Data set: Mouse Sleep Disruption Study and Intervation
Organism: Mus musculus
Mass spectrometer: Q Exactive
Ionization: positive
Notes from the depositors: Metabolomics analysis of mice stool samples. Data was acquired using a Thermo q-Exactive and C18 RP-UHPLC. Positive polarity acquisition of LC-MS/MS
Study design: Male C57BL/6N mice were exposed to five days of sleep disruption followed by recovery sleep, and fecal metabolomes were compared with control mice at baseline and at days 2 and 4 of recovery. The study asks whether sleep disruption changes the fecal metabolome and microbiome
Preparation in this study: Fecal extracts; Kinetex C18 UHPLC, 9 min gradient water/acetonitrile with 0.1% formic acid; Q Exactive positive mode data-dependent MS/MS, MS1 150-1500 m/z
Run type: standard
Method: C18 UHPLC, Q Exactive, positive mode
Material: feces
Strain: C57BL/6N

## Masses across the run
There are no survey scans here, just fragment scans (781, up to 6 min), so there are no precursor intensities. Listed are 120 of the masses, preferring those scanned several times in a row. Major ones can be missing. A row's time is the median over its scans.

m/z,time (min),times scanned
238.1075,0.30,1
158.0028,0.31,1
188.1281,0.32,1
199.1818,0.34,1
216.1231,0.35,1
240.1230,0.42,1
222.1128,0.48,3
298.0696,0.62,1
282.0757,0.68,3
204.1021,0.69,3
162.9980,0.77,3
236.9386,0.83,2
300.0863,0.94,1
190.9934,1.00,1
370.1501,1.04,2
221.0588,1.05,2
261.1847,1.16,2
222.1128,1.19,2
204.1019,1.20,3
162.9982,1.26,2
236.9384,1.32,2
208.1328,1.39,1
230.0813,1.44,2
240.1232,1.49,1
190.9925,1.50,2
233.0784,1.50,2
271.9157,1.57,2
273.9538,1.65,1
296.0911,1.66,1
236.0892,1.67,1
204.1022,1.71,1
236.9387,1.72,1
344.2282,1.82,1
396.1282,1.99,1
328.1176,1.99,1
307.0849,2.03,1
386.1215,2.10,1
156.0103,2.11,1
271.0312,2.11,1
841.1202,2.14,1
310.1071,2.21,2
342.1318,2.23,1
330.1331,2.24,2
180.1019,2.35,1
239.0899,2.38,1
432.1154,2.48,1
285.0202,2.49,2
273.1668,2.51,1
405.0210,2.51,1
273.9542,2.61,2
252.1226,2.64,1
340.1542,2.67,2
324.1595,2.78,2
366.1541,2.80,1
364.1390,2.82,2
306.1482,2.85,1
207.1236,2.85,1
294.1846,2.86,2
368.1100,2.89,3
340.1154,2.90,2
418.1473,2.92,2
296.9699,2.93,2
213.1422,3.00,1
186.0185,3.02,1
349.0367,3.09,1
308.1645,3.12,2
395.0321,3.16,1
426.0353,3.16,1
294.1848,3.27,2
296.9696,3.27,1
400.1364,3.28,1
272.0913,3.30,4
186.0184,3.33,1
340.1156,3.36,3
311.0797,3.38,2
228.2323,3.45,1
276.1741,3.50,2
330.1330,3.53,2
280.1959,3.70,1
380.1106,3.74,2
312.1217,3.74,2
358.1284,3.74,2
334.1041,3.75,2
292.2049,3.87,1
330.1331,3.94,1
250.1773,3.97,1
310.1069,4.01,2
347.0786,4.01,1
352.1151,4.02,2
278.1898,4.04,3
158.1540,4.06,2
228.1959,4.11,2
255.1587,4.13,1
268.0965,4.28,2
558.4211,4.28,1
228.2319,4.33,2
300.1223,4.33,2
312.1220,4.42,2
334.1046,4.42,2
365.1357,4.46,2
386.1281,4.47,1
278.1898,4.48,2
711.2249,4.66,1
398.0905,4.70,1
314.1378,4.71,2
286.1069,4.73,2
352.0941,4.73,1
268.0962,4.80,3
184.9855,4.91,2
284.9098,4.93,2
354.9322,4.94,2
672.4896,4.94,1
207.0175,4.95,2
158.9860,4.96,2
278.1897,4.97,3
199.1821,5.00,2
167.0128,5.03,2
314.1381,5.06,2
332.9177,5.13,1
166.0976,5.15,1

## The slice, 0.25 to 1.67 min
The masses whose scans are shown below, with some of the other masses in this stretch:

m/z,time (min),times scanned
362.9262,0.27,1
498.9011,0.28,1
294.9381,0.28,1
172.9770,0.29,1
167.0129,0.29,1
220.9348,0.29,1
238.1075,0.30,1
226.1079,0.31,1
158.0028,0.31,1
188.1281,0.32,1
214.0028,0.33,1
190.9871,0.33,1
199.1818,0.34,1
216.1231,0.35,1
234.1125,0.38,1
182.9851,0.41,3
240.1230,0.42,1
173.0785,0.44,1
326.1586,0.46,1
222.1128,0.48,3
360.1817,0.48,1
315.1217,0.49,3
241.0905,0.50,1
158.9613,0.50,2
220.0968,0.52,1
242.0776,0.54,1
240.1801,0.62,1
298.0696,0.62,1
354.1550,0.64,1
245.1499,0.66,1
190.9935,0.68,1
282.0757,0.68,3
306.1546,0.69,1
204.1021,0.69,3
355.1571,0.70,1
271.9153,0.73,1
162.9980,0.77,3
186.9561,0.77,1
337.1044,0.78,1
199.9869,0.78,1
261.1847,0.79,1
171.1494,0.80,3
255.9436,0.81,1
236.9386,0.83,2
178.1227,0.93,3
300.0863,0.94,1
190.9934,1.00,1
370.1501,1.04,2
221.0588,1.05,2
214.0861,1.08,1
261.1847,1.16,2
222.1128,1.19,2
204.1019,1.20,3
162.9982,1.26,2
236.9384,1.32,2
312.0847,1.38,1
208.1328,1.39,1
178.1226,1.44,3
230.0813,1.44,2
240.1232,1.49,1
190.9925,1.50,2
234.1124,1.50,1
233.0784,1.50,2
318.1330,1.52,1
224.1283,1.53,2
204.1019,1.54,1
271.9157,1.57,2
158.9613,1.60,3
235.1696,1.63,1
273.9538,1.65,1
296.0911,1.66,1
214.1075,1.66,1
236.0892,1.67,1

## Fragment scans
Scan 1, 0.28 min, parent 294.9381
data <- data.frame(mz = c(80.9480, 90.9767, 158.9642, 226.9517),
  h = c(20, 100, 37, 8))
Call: Likely salt cluster ion.

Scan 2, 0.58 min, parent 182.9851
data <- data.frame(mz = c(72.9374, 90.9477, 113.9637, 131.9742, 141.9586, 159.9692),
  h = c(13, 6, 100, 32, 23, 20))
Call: Likely inorganic or metal-containing ion.

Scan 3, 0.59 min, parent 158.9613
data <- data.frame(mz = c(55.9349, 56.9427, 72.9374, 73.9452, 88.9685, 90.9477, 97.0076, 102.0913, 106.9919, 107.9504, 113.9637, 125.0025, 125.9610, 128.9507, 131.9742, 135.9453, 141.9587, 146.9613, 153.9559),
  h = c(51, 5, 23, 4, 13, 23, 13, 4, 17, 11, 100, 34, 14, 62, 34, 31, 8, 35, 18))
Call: Likely salt cluster ion.

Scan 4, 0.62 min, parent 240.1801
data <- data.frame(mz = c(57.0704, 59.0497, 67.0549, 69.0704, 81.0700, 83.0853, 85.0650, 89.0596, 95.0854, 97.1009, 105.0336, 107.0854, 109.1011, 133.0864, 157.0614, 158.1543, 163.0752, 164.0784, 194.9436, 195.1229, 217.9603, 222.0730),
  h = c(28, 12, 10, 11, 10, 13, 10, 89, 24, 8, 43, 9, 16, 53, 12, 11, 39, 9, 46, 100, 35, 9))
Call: [M+NH4]+ of C10H22O5, probably 3,6,9,12-Tetraoxatetradecan-1-ol, CCOCCOCCOCCOCCO. This scan alone may not settle the call.
Annotated peaks: 57.0704: C4H9+ | 59.0497: C3H7O+ | 67.0549: C5H7+ | 69.0704: C5H9+ | 81.0700: C6H9+ | 83.0853: C6H11+ | 85.0650: C5H9O+ | 89.0596: C4H9O2+ | 95.0854: C7H11+ | 97.1009: C7H13+ | 107.0854: C8H11+ | 109.1011: C8H13+ | 158.1543: C9H20NO+ | 195.1229: C8H19O5+ (C2H7N lost)
Candidates for C10H22O5 [M+NH4]+, with the chance of each: 0.72 3,6,9,12-Tetraoxatetradecan-1-ol, CCOCCOCCOCCOCCO | 0.28 other

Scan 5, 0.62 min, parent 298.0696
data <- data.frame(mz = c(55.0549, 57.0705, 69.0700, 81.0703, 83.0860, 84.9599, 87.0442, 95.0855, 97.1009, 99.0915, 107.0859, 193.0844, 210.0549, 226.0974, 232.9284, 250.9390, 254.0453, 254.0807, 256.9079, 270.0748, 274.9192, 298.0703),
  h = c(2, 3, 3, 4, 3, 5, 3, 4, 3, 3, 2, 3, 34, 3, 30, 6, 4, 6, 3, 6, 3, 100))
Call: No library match. Formula: undetermined. Mass differences fit CO to 270.0748, CO2 to 254.0807.

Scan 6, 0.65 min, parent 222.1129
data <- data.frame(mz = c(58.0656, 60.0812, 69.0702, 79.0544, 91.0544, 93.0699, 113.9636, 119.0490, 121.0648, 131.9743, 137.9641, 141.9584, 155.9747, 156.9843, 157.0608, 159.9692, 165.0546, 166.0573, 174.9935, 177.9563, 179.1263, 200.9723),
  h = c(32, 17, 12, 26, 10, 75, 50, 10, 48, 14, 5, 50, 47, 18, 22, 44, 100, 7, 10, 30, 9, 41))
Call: Likely formula C12H15NO3 ([M+H]+, ion C12H16NO3+).
Annotated peaks: 58.0656: C3H8N+ | 60.0812: C3H10N+ | 69.0702: C5H9+ | 79.0544: C6H7+ | 91.0544: C7H7+ | 93.0699: C7H9+ | 119.0490: C8H7O+ | 121.0648: C8H9O+ | 165.0546: C9H9O3+ (C3H7N lost)

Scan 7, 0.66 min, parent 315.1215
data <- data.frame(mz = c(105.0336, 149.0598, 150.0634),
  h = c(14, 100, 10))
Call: [M+H]+ of C18H18O5, probably Diethylene glycol dibenzoate, O=C(OCCOCCOC(=O)c1ccccc1)c1ccccc1.
Annotated peaks: 105.0336: C7H5O+ benzoyl | 149.0598: C9H9O2+
Candidates for C18H18O5 [M+H]+, with the chance of each: 0.84 Diethylene glycol dibenzoate, O=C(OCCOCCOC(=O)c1ccccc1)c1ccccc1 | 0.16 other

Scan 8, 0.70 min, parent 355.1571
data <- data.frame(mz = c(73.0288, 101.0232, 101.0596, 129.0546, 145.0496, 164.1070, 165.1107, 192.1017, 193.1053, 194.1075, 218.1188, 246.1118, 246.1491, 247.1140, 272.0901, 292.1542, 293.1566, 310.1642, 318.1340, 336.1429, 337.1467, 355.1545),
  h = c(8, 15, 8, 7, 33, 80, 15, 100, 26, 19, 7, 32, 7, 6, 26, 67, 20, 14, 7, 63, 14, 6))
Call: Best ion formula, uncertain: C17H24NO7+. The selected precursor is its M+1 isotope peak.

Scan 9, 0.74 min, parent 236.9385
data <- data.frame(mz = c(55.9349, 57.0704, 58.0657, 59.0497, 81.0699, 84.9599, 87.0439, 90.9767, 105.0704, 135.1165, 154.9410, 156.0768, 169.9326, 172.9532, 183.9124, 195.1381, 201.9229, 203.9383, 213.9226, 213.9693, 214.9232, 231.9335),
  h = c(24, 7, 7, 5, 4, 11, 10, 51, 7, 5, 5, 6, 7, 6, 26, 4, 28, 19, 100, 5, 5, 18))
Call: Likely inorganic or metal-containing ion.

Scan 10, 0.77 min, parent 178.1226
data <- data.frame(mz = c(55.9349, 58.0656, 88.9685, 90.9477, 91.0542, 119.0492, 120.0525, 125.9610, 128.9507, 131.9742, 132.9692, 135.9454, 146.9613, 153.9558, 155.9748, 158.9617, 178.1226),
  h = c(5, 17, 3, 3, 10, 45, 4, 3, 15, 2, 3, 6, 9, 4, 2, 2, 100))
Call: [M]+ of C11H16NO, probably trimethyl(phenacyl)azanium, C[N+](C)(C)CC(=O)c1ccccc1.
Annotated peaks: 58.0656: C3H8N+ dimethyliminium | 91.0542: C7H7+ (C4H9NO lost) | 119.0492: C8H7O+ (C3H9N lost) | 178.1226: precursor
Candidates for C11H16NO [M]+, with the chance of each: 0.75 trimethyl(phenacyl)azanium, C[N+](C)(C)CC(=O)c1ccccc1 | 0.25 other

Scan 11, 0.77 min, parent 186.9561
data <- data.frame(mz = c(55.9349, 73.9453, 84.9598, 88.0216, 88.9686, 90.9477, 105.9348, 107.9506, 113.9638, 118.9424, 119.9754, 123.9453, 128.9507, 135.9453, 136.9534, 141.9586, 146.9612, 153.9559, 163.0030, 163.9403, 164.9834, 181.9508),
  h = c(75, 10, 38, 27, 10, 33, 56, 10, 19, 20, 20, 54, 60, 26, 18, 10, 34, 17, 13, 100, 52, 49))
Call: Likely inorganic or metal-containing ion.

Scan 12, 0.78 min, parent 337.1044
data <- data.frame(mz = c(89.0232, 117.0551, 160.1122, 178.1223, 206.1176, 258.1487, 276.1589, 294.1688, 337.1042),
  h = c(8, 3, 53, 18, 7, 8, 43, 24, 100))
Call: The ion is C18H18NaO5+. This ion alone may not settle the call. Some main peaks are unassigned, so the spectrum may be mixed.

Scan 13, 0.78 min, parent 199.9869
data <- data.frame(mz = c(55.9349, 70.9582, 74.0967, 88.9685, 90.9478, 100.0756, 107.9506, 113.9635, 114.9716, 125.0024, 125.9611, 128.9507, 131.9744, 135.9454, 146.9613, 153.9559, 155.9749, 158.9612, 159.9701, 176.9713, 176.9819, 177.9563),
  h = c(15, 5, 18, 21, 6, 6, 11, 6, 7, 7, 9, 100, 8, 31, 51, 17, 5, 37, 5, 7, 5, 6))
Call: Likely inorganic or metal-containing ion.

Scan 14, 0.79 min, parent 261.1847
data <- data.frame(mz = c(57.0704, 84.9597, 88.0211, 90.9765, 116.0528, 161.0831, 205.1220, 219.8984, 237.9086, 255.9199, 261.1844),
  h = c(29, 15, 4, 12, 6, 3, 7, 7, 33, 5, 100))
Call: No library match. Formula: undetermined. Mass differences fit C4H8 to 205.1220.

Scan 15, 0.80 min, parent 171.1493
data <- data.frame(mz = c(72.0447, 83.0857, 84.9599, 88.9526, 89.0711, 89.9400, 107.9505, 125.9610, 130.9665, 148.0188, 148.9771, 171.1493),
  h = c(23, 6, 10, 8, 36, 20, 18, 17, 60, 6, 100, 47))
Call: Best ion formula, uncertain: C9H19N2O+. Some main peaks are unassigned, so the spectrum may be mixed.

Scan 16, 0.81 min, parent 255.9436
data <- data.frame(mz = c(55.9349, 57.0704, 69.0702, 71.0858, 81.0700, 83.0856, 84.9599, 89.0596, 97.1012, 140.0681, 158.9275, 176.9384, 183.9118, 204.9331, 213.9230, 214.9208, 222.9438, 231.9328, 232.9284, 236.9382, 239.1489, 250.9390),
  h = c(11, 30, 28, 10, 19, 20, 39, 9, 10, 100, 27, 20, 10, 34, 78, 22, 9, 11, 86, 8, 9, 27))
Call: Likely inorganic or metal-containing ion.

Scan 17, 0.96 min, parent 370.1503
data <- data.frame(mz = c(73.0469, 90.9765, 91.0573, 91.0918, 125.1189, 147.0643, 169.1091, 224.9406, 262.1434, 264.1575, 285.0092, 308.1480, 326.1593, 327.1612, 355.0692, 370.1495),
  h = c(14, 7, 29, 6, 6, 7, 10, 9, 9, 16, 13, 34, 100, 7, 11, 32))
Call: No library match. Candidate ion formulas, none certain: C17H24NO8+, score 0.36. Mass differences fit CO2 to 326.1593.

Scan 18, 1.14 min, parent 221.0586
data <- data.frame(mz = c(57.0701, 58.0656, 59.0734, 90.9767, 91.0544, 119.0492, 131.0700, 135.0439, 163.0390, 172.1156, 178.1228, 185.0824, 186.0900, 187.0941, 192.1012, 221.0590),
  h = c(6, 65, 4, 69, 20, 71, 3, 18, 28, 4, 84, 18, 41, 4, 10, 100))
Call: The ion is C10H10ClN4+. This scan alone may not settle the call.

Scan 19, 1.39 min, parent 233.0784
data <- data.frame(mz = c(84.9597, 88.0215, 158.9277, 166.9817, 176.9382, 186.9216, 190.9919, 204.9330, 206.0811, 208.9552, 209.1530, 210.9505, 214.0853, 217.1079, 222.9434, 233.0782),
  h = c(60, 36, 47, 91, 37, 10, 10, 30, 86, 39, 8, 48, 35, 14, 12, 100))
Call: The ion is C11H14NaO4+. This ion alone may not settle the call. Some main peaks are unassigned, so the spectrum may be mixed.

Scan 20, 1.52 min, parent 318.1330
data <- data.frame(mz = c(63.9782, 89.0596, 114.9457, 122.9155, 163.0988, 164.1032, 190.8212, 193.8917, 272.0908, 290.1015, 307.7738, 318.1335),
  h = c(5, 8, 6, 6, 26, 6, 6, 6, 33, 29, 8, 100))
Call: Best ion formula, uncertain: C17H20NO5+.
Annotated peaks: 163.0988: C10H13NO+• | 272.0908: C15H14NO4+ (C2H6O lost) | 290.1015: C15H16NO5+ (C2H4 lost) | 318.1335: precursor
Candidates for C17H19NO5 [M+H]+, with the chance of each: 0.27 CCOC(=O)c1c(C)nc(C)c(C(=O)OCC)c1-c1ccco1 | 0.03 CCOC(=O)c1c(O)c2cc(OC)cc3c2n(c1=O)C(C)CC3 | 0.70 other

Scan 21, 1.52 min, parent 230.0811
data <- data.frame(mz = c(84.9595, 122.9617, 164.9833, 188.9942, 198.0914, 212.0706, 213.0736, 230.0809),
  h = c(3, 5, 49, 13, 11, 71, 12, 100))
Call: Best ion formula, uncertain: C13H12NO3+.

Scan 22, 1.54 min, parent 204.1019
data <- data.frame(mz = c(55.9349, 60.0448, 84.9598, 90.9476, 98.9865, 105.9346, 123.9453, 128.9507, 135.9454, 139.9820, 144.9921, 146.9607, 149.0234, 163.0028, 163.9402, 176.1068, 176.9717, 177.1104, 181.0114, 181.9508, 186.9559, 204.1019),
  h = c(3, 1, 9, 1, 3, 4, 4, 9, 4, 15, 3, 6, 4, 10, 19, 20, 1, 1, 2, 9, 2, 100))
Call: Likely inorganic or metal-containing ion. This scan alone may not settle the call.

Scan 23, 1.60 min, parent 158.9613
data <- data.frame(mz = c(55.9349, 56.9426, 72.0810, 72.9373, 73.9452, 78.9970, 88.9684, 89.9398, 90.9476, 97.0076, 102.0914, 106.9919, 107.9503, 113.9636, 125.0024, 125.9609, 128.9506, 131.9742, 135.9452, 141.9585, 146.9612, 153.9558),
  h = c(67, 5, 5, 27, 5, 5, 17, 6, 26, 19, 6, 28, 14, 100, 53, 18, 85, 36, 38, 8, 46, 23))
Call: Likely salt cluster ion.

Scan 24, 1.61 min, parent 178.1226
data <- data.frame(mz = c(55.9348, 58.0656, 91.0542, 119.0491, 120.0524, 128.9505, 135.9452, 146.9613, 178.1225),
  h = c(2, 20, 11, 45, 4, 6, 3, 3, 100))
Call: [M]+ of C11H16NO, probably trimethyl(phenacyl)azanium, C[N+](C)(C)CC(=O)c1ccccc1.
Annotated peaks: 58.0656: C3H8N+ dimethyliminium | 91.0542: C7H7+ (C4H9NO lost) | 119.0491: C8H7O+ (C3H9N lost) | 178.1225: precursor
Candidates for C11H16NO [M]+, with the chance of each: 0.76 trimethyl(phenacyl)azanium, C[N+](C)(C)CC(=O)c1ccccc1 | 0.24 other

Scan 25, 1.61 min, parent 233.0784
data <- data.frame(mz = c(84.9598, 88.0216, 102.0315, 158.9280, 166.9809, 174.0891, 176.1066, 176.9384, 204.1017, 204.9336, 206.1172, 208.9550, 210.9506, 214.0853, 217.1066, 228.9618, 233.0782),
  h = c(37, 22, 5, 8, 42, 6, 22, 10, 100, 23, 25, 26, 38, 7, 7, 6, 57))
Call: Likely inorganic or metal-containing ion. This scan alone may not settle the call.

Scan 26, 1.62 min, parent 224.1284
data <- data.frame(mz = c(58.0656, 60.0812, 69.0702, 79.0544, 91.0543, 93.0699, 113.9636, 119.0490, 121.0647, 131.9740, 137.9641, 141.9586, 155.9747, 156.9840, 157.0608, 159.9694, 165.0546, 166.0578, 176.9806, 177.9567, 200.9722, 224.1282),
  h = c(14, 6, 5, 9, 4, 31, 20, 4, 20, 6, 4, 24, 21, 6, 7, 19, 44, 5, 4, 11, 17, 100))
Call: The ion is C12H18NO3+.

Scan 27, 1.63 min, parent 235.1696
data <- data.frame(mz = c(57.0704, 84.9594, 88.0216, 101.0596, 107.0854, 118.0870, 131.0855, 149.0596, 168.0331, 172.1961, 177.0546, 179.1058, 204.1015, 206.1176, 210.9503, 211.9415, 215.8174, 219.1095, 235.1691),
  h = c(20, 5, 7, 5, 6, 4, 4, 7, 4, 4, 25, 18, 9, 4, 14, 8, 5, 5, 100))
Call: Best ion formula, uncertain: C15H23O2+.

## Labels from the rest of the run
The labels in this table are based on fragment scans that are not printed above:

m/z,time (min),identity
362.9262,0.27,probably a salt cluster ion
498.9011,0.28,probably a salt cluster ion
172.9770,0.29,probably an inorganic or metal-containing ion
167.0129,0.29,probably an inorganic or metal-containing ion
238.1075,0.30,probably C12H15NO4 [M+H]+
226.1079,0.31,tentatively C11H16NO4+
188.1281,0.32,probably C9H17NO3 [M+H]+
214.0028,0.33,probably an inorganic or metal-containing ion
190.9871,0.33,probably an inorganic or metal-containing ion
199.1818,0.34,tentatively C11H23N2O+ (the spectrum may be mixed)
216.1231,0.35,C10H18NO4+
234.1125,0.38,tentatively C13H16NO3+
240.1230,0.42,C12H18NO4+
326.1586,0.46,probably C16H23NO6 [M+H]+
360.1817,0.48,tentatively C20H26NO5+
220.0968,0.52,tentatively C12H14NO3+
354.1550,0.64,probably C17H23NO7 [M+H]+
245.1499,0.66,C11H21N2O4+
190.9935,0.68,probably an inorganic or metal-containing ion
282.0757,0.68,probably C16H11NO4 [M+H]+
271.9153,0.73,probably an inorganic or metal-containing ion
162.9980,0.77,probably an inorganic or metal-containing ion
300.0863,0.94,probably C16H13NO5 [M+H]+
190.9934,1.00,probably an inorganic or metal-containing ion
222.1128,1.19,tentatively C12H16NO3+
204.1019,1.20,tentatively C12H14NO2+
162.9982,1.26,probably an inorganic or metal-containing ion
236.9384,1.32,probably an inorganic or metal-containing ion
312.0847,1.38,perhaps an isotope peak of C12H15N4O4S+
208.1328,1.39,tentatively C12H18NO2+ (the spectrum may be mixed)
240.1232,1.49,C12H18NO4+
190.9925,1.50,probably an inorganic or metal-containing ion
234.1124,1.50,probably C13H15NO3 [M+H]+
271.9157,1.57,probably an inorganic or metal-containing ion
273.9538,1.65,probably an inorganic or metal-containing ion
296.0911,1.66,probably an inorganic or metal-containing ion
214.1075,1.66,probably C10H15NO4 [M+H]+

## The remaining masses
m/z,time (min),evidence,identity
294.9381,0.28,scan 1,probably a salt cluster ion
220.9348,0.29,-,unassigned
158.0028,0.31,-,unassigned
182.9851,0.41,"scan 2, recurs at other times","probably an inorganic or metal-containing ion (perhaps background, or a peak's tail)"
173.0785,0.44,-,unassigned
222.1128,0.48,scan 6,probably C12H15NO3 [M+H]+
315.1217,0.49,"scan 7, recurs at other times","likely Diethylene glycol dibenzoate, C18H18O5 [M+H]+, usually a lab contaminant (perhaps background, or a peak's tail)"
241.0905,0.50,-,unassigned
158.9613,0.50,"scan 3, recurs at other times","probably a salt cluster ion (perhaps background, or a peak's tail)"
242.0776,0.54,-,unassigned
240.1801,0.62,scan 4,"likely 3,6,9,12-Tetraoxatetradecan-1-ol, C10H22O5 [M+NH4]+, usually a lab contaminant"
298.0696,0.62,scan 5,unassigned
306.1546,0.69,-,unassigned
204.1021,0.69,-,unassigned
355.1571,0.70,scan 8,perhaps an isotope peak of C17H24NO7+
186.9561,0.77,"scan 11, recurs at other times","probably an inorganic or metal-containing ion (perhaps background, or a peak's tail)"
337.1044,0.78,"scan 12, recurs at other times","probably C18H18NaO5+ (the spectrum may be mixed) (perhaps background, or a peak's tail)"
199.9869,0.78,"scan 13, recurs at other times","probably an inorganic or metal-containing ion (perhaps background, or a peak's tail)"
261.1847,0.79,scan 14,unassigned
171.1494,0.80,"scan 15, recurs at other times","tentatively C9H19N2O+ (the spectrum may be mixed) (perhaps background, or a peak's tail)"
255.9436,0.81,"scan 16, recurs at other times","probably an inorganic or metal-containing ion (perhaps background, or a peak's tail)"
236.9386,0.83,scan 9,probably an inorganic or metal-containing ion
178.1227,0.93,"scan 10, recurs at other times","likely trimethyl(phenacyl)azanium, C11H16NO [M]+ (perhaps background, or a peak's tail)"
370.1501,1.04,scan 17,unassigned
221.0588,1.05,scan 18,probably C10H10ClN4+
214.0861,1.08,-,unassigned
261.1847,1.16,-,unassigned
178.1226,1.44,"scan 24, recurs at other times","likely trimethyl(phenacyl)azanium, C11H16NO [M]+ (perhaps background, or a peak's tail)"
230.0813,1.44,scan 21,tentatively C13H12NO3+
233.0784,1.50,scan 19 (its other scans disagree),probably C11H14NaO4+ (the spectrum may be mixed)
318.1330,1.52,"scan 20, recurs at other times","tentatively C17H20NO5+ (perhaps background, or a peak's tail)"
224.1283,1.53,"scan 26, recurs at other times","probably C12H18NO3+ (perhaps background, or a peak's tail)"
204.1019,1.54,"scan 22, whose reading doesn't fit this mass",unassigned
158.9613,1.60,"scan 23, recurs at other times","probably a salt cluster ion (perhaps background, or a peak's tail)"
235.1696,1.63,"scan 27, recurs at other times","tentatively C15H23O2+ (perhaps background, or a peak's tail)"
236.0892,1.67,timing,probably [M+Na]+ of the molecule that gives 214.1075 (C10H15NO4)

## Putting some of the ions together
- At 1.66 min, 2 masses probably come from one molecule, C10H15NO4: 214.1075 [M+H]+ and 236.0892 [M+Na]+.